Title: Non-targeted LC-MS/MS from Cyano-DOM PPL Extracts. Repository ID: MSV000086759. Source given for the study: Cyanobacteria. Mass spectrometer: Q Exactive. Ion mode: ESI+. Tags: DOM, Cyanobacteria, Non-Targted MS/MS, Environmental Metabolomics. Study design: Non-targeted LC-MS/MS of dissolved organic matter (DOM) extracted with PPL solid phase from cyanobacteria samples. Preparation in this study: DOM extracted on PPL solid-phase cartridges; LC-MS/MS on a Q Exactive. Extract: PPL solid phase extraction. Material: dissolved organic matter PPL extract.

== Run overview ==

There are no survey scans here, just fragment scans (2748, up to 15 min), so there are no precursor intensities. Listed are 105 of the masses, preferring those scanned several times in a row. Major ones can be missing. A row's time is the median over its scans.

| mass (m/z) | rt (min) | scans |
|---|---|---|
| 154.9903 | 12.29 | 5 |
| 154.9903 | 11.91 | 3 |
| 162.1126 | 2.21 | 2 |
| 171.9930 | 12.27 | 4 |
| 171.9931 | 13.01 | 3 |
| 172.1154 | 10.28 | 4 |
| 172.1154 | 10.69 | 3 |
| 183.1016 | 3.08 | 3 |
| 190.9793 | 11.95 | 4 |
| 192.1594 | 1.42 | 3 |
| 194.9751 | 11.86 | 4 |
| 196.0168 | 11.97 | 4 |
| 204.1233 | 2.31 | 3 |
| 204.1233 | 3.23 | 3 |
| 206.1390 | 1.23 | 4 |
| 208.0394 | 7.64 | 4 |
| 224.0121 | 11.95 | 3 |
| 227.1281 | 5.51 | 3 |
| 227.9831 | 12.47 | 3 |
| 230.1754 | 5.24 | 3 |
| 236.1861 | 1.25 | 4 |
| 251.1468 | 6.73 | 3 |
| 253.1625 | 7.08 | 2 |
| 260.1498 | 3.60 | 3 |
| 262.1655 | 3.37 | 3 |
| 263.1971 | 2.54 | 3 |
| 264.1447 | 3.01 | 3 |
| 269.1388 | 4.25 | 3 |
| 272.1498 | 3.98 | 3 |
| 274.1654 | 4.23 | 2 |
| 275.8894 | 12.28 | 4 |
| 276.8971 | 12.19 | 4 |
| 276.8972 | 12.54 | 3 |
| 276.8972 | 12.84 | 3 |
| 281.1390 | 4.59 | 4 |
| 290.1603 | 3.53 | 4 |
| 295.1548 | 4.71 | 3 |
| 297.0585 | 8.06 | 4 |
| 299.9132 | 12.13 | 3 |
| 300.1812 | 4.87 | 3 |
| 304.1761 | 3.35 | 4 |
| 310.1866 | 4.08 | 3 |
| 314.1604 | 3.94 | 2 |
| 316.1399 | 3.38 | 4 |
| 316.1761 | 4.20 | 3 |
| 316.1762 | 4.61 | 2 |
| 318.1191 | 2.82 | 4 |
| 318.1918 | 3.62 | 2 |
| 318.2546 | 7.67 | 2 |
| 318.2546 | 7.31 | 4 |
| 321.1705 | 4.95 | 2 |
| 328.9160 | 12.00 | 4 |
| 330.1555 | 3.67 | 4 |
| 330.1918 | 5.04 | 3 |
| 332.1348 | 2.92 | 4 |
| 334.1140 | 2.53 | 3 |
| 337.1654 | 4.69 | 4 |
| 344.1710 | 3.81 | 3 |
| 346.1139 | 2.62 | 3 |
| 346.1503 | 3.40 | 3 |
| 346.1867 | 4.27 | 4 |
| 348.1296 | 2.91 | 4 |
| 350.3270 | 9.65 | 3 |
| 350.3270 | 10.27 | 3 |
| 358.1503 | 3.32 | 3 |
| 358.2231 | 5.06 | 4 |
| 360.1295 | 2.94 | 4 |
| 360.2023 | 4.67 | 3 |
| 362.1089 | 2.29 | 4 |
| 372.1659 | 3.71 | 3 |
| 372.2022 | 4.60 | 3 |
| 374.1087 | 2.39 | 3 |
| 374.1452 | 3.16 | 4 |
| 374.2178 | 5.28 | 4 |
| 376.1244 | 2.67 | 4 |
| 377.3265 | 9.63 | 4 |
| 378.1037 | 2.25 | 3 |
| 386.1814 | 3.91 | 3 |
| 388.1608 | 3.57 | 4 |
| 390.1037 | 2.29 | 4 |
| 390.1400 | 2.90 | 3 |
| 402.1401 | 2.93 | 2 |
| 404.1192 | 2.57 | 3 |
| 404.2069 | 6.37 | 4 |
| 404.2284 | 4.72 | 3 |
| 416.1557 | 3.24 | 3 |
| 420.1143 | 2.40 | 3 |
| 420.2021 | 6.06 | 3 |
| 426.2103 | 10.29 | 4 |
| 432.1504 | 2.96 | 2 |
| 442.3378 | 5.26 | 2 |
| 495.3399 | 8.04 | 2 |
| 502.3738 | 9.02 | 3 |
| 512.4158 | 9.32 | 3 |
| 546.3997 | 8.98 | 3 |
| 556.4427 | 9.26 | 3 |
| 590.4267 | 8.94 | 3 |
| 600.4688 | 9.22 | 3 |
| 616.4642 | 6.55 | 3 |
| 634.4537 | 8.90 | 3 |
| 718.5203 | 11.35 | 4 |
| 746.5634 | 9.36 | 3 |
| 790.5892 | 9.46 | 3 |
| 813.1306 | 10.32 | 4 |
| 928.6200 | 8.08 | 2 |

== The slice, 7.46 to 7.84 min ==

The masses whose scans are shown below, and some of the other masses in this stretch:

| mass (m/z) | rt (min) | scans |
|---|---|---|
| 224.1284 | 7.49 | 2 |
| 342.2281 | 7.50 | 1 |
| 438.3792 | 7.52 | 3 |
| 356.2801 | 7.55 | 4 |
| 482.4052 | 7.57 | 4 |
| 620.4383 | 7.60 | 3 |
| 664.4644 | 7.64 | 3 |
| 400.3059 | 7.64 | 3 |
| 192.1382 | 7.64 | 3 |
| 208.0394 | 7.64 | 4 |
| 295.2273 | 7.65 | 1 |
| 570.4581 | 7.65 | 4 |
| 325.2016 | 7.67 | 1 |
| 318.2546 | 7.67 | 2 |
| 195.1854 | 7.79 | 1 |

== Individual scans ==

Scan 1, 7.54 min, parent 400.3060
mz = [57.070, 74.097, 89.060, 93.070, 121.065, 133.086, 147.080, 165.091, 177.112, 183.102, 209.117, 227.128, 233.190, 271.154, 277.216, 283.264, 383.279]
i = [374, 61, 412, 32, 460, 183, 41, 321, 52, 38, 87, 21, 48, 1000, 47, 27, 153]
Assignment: Composition C22H42NO5+; not identified further. Class: Benzene and substituted derivatives.
Assigned peaks: 383.279 C22H39O5+ loss of NH3 | 271.154 C14H23O5+ | 209.117 C12H17O3+ | 165.091 C10H13O2+ | 147.080 C10H11O+ | 121.065 C8H9O+ | 57.070 C4H9+

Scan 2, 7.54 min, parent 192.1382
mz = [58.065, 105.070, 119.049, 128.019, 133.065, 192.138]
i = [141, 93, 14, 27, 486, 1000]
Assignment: Composition C12H18NO+; not identified further.
Assigned peaks: 192.138 C12H18NO+ (precursor) | 133.065 C9H9O+ loss of C3H9N | 105.070 C8H9+ loss of C4H9NO | 58.065 C3H8N+

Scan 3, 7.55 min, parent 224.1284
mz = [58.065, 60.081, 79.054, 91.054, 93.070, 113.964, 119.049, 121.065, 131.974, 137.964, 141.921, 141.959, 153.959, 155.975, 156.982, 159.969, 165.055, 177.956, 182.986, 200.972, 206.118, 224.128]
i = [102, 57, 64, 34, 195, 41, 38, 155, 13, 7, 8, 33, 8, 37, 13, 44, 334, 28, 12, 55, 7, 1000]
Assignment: Composition C12H18NO3+; not identified further.
Assigned peaks: 224.128 C12H18NO3+ (precursor) | 165.055 C9H9O3+ loss of C3H9N | 121.065 C8H9O+ | 119.049 C8H7O+ | 93.070 C7H9+ | 91.054 C7H7+ | 79.054 C6H7+ | 60.081 C3H10N+ | 58.065 C3H8N+

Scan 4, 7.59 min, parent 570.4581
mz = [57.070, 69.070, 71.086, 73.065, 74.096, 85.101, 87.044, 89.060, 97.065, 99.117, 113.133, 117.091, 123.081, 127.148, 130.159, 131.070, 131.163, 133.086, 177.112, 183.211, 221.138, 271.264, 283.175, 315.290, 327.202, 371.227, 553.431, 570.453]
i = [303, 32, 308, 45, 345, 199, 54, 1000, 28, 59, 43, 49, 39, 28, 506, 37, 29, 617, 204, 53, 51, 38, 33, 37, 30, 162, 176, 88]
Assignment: Composition C29H64NO9+; not identified further.
Assigned peaks: 570.453 C29H64NO9+ (precursor) | 553.431 C29H61O9+ loss of NH3 | 371.227 C16H35O9+ | 221.138 C10H21O5+ | 183.211 C13H27+ | 177.112 C8H17O4+ | 133.086 C6H13O3+ | 117.091 C6H13O2+ | 113.133 C8H17+ | 99.117 C7H15+ | 89.060 C4H9O2+ | 87.044 C4H7O2+ | 85.101 C6H13+ | 73.065 C4H9O+ | 71.086 C5H11+ | 57.070 C4H9+

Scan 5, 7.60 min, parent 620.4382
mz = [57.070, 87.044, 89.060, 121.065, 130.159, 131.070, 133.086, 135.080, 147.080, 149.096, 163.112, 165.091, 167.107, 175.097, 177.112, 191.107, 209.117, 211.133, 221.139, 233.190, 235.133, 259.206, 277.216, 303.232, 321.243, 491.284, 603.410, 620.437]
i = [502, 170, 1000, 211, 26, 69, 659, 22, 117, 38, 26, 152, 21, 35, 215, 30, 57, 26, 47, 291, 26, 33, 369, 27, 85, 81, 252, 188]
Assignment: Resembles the [M+NH4]+ spectrum of Nonoxynol-9 (CCCCCCCCCc1ccc(OCCOCCOCCOCCOCCOCCOCCOCCOCCO)cc1, m/z 634.4525); the precursor differs by -CH2. So [M+NH4]+ of C32H58O10. Likely change: one CH2 fewer (demethylated form or lower homolog). The scaffold is a hypothesis.
Assigned peaks: 620.437 C32H62NO10+ (precursor) | 603.410 C32H59O10+ loss of NH3 | 491.284 C24H43O10+ | 321.243 C20H33O3+ | 277.216 C18H29O2+ | 259.206 C18H27O+ | 233.190 C16H25O+ | 221.139 C10H21O5+ | 211.133 C12H19O3+ | 209.117 C12H17O3+ | 191.107 C12H15O2+ | 177.112 C8H17O4+ | 175.097 C8H15O4+ | 165.091 C10H13O2+ | 163.112 C11H15O+ | 149.096 C10H13O+ | 147.080 C10H11O+ | 135.080 C9H11O+ | 133.086 C6H13O3+ | 131.070 C6H11O3+ | 121.065 C8H9O+ | 89.060 C4H9O2+ | 87.044 C4H7O2+ | 57.070 C4H9+

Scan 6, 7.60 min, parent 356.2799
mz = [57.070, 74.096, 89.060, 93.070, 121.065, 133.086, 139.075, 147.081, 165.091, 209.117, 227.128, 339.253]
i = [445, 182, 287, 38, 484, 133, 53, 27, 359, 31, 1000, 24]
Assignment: Composition C20H38NO4+; not identified further. Class: Benzene and substituted derivatives.
Assigned peaks: 227.128 C12H19O4+ | 165.091 C10H13O2+ | 139.075 C8H11O2+ | 121.065 C8H9O+ | 57.070 C4H9+

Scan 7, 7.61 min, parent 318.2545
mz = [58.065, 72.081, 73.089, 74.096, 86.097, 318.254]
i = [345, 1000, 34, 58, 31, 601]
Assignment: Composition C19H32N3O+; not identified further.
Assigned peaks: 318.254 C19H32N3O+ (precursor) | 74.096 C4H12N+ | 72.081 C4H10N+ | 58.065 C3H8N+

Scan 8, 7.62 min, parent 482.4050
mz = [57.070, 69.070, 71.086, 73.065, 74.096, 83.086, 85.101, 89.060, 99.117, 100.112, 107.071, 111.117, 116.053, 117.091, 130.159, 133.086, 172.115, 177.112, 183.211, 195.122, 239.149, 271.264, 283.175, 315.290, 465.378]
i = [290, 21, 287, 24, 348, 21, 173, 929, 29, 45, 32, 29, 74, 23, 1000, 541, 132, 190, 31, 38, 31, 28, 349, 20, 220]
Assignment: Composition C25H56NO7+; not identified further.
Assigned peaks: 465.378 C25H53O7+ loss of NH3 | 283.175 C12H27O7+ | 85.101 C6H13+ | 71.086 C5H11+ | 57.070 C4H9+

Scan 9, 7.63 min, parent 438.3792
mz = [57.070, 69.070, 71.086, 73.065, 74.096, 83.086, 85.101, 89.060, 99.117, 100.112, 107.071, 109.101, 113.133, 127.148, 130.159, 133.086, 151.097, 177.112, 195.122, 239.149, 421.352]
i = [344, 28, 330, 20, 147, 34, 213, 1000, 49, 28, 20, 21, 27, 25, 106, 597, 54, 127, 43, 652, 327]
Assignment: Likely formula C23H48O6 ([M+NH4]+, ion C23H52NO6+).
Assigned peaks: 421.352 C23H49O6+ loss of NH3 | 239.149 C10H23O6+ | 195.122 C8H19O5+ | 151.097 C6H15O4+ | 99.117 C7H15+ | 85.101 C6H13+ | 71.086 C5H11+ | 57.070 C4H9+
Chance of each structure for C23H48O6 [M+NH4]+: 2-[2-[2-[2-(2-tridecoxyethoxy)ethoxy]ethoxy]ethoxy]ethanol, CCCCCCCCCCCCCOCCOCCOCCOCCOCCO: 19% | CCCCCCCCCCCC(C)OCCOCCOCCOCCOCCO (in silico): 13% | not listed: 68%

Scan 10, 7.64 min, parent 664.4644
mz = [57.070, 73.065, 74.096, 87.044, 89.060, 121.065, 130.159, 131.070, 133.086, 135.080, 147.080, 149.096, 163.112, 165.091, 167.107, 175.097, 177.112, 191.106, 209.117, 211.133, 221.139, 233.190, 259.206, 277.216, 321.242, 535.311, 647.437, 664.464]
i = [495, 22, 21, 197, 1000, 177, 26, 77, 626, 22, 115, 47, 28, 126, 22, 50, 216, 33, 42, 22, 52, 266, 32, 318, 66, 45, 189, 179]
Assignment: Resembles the [M+NH4]+ spectrum of Nonoxynol-9 (CCCCCCCCCc1ccc(OCCOCCOCCOCCOCCOCCOCCOCCOCCO)cc1, m/z 634.4525); the precursor differs by +CH2O. Formula C34H62O11, [M+NH4]+. The scaffold is a hypothesis.
Assigned peaks: 664.464 C34H66NO11+ (precursor) | 647.437 C34H63O11+ loss of NH3 | 321.242 C20H33O3+ | 277.216 C18H29O2+ | 221.139 C10H21O5+ | 211.133 C12H19O3+ | 209.117 C12H17O3+ | 191.106 C12H15O2+ | 177.112 C8H17O4+ | 175.097 C8H15O4+ | 165.091 C10H13O2+ | 163.112 C11H15O+ | 149.096 C10H13O+ | 147.080 C10H11O+ | 135.080 C9H11O+ | 133.086 C6H13O3+ | 131.070 C6H11O3+ | 121.065 C8H9O+ | 89.060 C4H9O2+ | 87.044 C4H7O2+ | 57.070 C4H9+

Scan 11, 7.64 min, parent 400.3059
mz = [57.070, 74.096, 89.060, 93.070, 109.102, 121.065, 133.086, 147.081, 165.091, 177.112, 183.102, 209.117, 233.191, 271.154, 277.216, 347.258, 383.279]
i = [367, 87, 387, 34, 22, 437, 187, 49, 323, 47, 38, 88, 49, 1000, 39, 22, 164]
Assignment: Composition C22H42NO5+; not identified further. Class: Benzene and substituted derivatives.
Assigned peaks: 383.279 C22H39O5+ loss of NH3 | 271.154 C14H23O5+ | 209.117 C12H17O3+ | 165.091 C10H13O2+ | 147.081 C10H11O+ | 121.065 C8H9O+ | 57.070 C4H9+

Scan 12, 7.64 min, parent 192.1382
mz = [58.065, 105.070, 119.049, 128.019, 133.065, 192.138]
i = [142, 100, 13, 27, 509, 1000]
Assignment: Composition C12H18NO+; not identified further.
Assigned peaks: 192.138 C12H18NO+ (precursor) | 133.065 C9H9O+ loss of C3H9N | 105.070 C8H9+ loss of C4H9NO | 58.065 C3H8N+

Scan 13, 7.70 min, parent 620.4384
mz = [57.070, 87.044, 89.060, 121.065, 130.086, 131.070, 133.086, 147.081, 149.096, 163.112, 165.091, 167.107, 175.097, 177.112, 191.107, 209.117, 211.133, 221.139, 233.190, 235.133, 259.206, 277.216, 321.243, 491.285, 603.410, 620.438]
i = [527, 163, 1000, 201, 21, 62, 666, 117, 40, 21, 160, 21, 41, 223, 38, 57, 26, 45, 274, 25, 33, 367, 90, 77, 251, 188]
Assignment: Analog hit: Nonoxynol-9 | CCCCCCCCCc1ccc(OCCOCCOCCOCCOCCOCCOCCOCCOCCO)cc1 | [M+NH4]+ | delta -14.0157 | -CH2. So [M+NH4]+ of C32H58O10. Most simply one CH2 fewer (demethylated form or lower homolog), position undetermined. Treat the relationship as a lead only.
Assigned peaks: 620.438 C32H62NO10+ (precursor) | 603.410 C32H59O10+ loss of NH3 | 491.285 C24H43O10+ | 321.243 C20H33O3+ | 277.216 C18H29O2+ | 259.206 C18H27O+ | 233.190 C16H25O+ | 221.139 C10H21O5+ | 211.133 C12H19O3+ | 209.117 C12H17O3+ | 191.107 C12H15O2+ | 177.112 C8H17O4+ | 175.097 C8H15O4+ | 165.091 C10H13O2+ | 163.112 C11H15O+ | 149.096 C10H13O+ | 147.081 C10H11O+ | 133.086 C6H13O3+ | 131.070 C6H11O3+ | 121.065 C8H9O+ | 89.060 C4H9O2+ | 87.044 C4H7O2+ | 57.070 C4H9+

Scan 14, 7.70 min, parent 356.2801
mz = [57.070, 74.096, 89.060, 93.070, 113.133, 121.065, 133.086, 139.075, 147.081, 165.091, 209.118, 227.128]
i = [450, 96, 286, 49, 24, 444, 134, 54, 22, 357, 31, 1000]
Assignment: Composition C20H38NO4+; not identified further. Class: Benzene and substituted derivatives.
Assigned peaks: 227.128 C12H19O4+ | 165.091 C10H13O2+ | 139.075 C8H11O2+ | 121.065 C8H9O+ | 93.070 C7H9+ | 57.070 C4H9+

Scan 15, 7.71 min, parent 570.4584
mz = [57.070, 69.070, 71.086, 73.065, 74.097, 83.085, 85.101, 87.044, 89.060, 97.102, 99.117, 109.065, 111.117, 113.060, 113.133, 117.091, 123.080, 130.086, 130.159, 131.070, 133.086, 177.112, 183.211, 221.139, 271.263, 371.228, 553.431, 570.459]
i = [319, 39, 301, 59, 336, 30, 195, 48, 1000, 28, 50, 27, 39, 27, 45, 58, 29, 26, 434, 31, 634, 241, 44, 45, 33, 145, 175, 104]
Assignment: Composition C29H64NO9+; not identified further. Class: Organooxygen compounds.
Assigned peaks: 570.459 C29H64NO9+ (precursor) | 553.431 C29H61O9+ loss of NH3 | 371.228 C16H35O9+ | 221.139 C10H21O5+ | 183.211 C13H27+ | 177.112 C8H17O4+ | 133.086 C6H13O3+ | 117.091 C6H13O2+ | 113.133 C8H17+ | 99.117 C7H15+ | 89.060 C4H9O2+ | 87.044 C4H7O2+ | 85.101 C6H13+ | 73.065 C4H9O+ | 71.086 C5H11+ | 57.070 C4H9+

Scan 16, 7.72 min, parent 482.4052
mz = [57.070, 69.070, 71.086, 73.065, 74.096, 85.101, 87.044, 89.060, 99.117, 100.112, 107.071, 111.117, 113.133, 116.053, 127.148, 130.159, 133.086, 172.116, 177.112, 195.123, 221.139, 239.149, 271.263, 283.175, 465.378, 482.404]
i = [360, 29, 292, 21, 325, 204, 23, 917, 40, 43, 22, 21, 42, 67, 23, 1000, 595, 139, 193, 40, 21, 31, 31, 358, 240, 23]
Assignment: Composition C25H56NO7+; not identified further.
Assigned peaks: 482.404 C25H56NO7+ (precursor) | 465.378 C25H53O7+ loss of NH3 | 283.175 C12H27O7+ | 195.123 C8H19O5+ | 113.133 C8H17+ | 85.101 C6H13+ | 71.086 C5H11+ | 57.070 C4H9+

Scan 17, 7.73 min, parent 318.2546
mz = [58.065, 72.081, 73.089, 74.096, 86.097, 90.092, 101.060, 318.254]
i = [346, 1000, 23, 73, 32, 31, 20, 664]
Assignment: Composition C19H32N3O+; not identified further.
Assigned peaks: 318.254 C19H32N3O+ (precursor) | 74.096 C4H12N+ | 72.081 C4H10N+ | 58.065 C3H8N+

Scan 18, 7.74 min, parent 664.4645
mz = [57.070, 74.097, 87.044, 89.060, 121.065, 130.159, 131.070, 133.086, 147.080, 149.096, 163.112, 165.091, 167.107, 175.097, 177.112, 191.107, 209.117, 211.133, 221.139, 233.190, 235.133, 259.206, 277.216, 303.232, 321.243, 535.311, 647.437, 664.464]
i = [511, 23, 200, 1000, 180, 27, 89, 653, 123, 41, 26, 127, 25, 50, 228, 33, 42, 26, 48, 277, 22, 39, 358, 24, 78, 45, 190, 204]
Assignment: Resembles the [M+NH4]+ spectrum of Nonoxynol-9 (CCCCCCCCCc1ccc(OCCOCCOCCOCCOCCOCCOCCOCCOCCO)cc1, m/z 634.4525); the precursor differs by +CH2O. Formula C34H62O11, [M+NH4]+. The formula is firmer than the structure.
Assigned peaks: 664.464 C34H66NO11+ (precursor) | 647.437 C34H63O11+ loss of NH3 | 321.243 C20H33O3+ | 303.232 C20H31O2+ | 277.216 C18H29O2+ | 221.139 C10H21O5+ | 211.133 C12H19O3+ | 209.117 C12H17O3+ | 191.107 C12H15O2+ | 177.112 C8H17O4+ | 175.097 C8H15O4+ | 165.091 C10H13O2+ | 163.112 C11H15O+ | 149.096 C10H13O+ | 147.080 C10H11O+ | 133.086 C6H13O3+ | 131.070 C6H11O3+ | 121.065 C8H9O+ | 89.060 C4H9O2+ | 87.044 C4H7O2+ | 57.070 C4H9+

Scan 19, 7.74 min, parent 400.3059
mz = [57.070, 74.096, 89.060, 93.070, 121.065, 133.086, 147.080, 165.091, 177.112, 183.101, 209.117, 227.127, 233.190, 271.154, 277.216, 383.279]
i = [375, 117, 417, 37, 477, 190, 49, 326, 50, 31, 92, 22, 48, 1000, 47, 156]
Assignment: Composition C22H42NO5+; not identified further. Class: Benzene and substituted derivatives.
Assigned peaks: 383.279 C22H39O5+ loss of NH3 | 271.154 C14H23O5+ | 209.117 C12H17O3+ | 165.091 C10H13O2+ | 147.080 C10H11O+ | 121.065 C8H9O+ | 57.070 C4H9+

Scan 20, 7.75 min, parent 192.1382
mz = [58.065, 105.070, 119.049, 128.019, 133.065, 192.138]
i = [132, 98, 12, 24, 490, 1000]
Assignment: Composition C12H18NO+; not identified further.
Assigned peaks: 192.138 C12H18NO+ (precursor) | 133.065 C9H9O+ loss of C3H9N | 105.070 C8H9+ loss of C4H9NO | 58.065 C3H8N+

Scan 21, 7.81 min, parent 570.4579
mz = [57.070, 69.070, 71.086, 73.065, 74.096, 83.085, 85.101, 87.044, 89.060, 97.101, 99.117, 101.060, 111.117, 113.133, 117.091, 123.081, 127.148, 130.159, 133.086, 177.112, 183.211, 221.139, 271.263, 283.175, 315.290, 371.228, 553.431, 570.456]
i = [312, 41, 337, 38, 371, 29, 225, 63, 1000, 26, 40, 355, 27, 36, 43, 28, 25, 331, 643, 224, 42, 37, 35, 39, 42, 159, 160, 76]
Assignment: Tentative composition C29H64NO9+. Class: Organooxygen compounds.
Assigned peaks: 570.456 C29H64NO9+ (precursor) | 553.431 C29H61O9+ loss of NH3 | 371.228 C16H35O9+ | 183.211 C13H27+ | 177.112 C8H17O4+ | 133.086 C6H13O3+ | 117.091 C6H13O2+ | 101.060 C5H9O2+ | 99.117 C7H15+ | 89.060 C4H9O2+ | 87.044 C4H7O2+ | 85.101 C6H13+ | 71.086 C5H11+ | 69.070 C5H9+ | 57.070 C4H9+

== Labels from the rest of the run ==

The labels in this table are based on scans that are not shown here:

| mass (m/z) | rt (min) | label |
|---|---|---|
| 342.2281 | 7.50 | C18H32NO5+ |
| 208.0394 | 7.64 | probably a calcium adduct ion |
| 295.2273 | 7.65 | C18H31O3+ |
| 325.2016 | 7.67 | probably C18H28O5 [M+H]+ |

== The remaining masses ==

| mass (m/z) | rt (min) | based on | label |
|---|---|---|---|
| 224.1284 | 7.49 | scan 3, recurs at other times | C12H18NO3+ (perhaps background, or a peak's tail) |
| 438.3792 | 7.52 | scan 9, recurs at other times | probably C23H48O6 [M+NH4]+ (perhaps background, or a peak's tail) |
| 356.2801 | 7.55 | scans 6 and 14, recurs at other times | C20H38NO4+ (perhaps background, or a peak's tail) |
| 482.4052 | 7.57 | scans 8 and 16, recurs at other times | C25H56NO7+ (perhaps background, or a peak's tail) |
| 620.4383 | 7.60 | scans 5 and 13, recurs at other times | probably C32H58O10 [M+NH4]+ (perhaps background, or a peak's tail) |
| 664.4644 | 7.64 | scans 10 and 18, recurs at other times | probably C34H62O11 [M+NH4]+ (perhaps background, or a peak's tail) |
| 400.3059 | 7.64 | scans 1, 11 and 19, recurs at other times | C22H42NO5+ (perhaps background, or a peak's tail) |
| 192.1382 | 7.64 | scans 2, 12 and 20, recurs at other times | C12H18NO+ (perhaps background, or a peak's tail) |
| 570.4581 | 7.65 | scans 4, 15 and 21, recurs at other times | C29H64NO9+ (perhaps background, or a peak's tail) |
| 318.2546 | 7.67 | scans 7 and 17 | C19H32N3O+ |
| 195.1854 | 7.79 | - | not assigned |